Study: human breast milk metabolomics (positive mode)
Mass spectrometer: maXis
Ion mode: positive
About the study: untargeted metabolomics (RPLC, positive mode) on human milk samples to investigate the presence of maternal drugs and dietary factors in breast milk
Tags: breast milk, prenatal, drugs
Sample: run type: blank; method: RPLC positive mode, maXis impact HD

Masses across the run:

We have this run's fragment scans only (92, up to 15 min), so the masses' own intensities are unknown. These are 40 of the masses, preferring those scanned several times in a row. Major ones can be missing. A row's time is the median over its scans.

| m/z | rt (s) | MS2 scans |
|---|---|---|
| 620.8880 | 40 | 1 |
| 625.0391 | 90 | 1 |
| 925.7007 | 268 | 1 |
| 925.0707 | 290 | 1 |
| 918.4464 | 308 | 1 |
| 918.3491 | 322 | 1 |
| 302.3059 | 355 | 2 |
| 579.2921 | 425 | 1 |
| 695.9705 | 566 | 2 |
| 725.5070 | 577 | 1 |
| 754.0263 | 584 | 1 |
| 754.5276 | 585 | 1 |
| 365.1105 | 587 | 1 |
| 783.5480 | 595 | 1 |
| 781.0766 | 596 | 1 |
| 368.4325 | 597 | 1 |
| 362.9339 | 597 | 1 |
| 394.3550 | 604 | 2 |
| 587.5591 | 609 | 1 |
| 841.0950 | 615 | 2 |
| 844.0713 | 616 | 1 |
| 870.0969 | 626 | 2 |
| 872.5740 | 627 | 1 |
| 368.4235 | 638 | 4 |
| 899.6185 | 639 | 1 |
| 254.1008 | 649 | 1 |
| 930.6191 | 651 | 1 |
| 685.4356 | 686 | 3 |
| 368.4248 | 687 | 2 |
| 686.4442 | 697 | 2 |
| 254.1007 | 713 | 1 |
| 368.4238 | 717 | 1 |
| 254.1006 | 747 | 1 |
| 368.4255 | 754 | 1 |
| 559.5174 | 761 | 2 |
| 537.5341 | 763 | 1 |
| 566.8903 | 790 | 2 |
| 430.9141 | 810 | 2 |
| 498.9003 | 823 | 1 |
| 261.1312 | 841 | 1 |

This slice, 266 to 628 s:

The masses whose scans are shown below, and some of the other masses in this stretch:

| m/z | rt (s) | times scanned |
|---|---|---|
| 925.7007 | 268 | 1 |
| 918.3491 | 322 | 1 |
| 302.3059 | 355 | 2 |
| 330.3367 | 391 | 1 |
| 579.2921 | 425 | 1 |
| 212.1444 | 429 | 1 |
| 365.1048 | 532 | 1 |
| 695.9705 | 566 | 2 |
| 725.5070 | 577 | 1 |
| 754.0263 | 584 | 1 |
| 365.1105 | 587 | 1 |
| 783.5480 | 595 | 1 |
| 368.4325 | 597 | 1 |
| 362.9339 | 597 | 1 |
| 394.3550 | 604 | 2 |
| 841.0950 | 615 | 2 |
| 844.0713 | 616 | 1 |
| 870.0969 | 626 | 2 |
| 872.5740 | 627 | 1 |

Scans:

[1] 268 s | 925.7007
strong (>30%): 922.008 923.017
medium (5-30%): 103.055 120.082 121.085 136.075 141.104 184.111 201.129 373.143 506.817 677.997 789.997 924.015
Small ions: 141.104 C7H13N2O+, 103.055 C8H7+.

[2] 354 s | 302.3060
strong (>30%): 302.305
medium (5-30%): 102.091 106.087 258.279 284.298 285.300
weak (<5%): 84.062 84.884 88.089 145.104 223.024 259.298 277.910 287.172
Ion formula C18H40NO2+; adduct and structure open.

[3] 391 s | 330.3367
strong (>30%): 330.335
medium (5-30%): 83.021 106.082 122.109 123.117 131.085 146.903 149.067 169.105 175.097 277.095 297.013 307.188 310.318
Tentative composition C20H44NO2+.

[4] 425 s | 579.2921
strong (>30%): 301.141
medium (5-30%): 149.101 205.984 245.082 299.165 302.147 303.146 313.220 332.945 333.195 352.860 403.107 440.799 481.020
[2M+Na]+ of C16H22O4; a weak lead is Butyl isobutyl phthalate, CCCCOC(=O)c1ccccc1C(=O)OCC(C)C or something close to it. Likely class: Benzene and substituted derivatives. This ion alone may not settle the call.
Annotated peaks: 245.082: C14H13O4+; 333.195: C16H29O7+

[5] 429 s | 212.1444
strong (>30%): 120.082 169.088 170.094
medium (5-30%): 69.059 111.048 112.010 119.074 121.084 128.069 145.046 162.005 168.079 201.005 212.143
C15H18N+; most likely C15H17N as [M+H]+. No structure assigned.
Annotated peaks: 120.082: C8H10N+ (C7H8 lost); 212.143: C15H18N+ (precursor)

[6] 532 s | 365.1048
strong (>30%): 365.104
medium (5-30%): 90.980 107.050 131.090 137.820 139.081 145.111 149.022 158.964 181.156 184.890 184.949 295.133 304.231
Tentative composition C12H22NaO11+. A better scan would help confirm this.

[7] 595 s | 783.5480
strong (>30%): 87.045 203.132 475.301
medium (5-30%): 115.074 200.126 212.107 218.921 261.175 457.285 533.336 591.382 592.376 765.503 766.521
Mass differences fit NH3 to 766.521. Small ions: 87.045 C4H7O2+.

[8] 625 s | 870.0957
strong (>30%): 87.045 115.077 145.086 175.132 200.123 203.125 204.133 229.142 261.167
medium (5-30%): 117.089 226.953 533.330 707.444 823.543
Small ions: 115.077 C6H11O2+, 87.045 C4H7O2+.

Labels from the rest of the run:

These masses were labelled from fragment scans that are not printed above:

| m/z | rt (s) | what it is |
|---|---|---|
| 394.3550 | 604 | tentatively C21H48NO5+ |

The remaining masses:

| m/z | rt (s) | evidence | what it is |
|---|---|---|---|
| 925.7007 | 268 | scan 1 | unknown |
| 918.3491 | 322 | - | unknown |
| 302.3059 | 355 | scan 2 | probably C18H40NO2+ |
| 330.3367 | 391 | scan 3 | tentatively C20H44NO2+ |
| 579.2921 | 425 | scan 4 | tentatively Butyl isobutyl phthalate or an isomer, C16H22O4 [2M+Na]+, usually a lab contaminant |
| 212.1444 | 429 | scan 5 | probably C15H17N [M+H]+ |
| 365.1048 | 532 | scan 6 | tentatively C12H22NaO11+ |
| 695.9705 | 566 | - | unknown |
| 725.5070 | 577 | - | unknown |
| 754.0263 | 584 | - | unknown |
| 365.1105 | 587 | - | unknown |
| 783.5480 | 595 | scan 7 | unknown |
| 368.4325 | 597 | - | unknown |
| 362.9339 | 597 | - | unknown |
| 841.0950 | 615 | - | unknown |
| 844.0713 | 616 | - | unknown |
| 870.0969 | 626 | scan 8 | unknown |
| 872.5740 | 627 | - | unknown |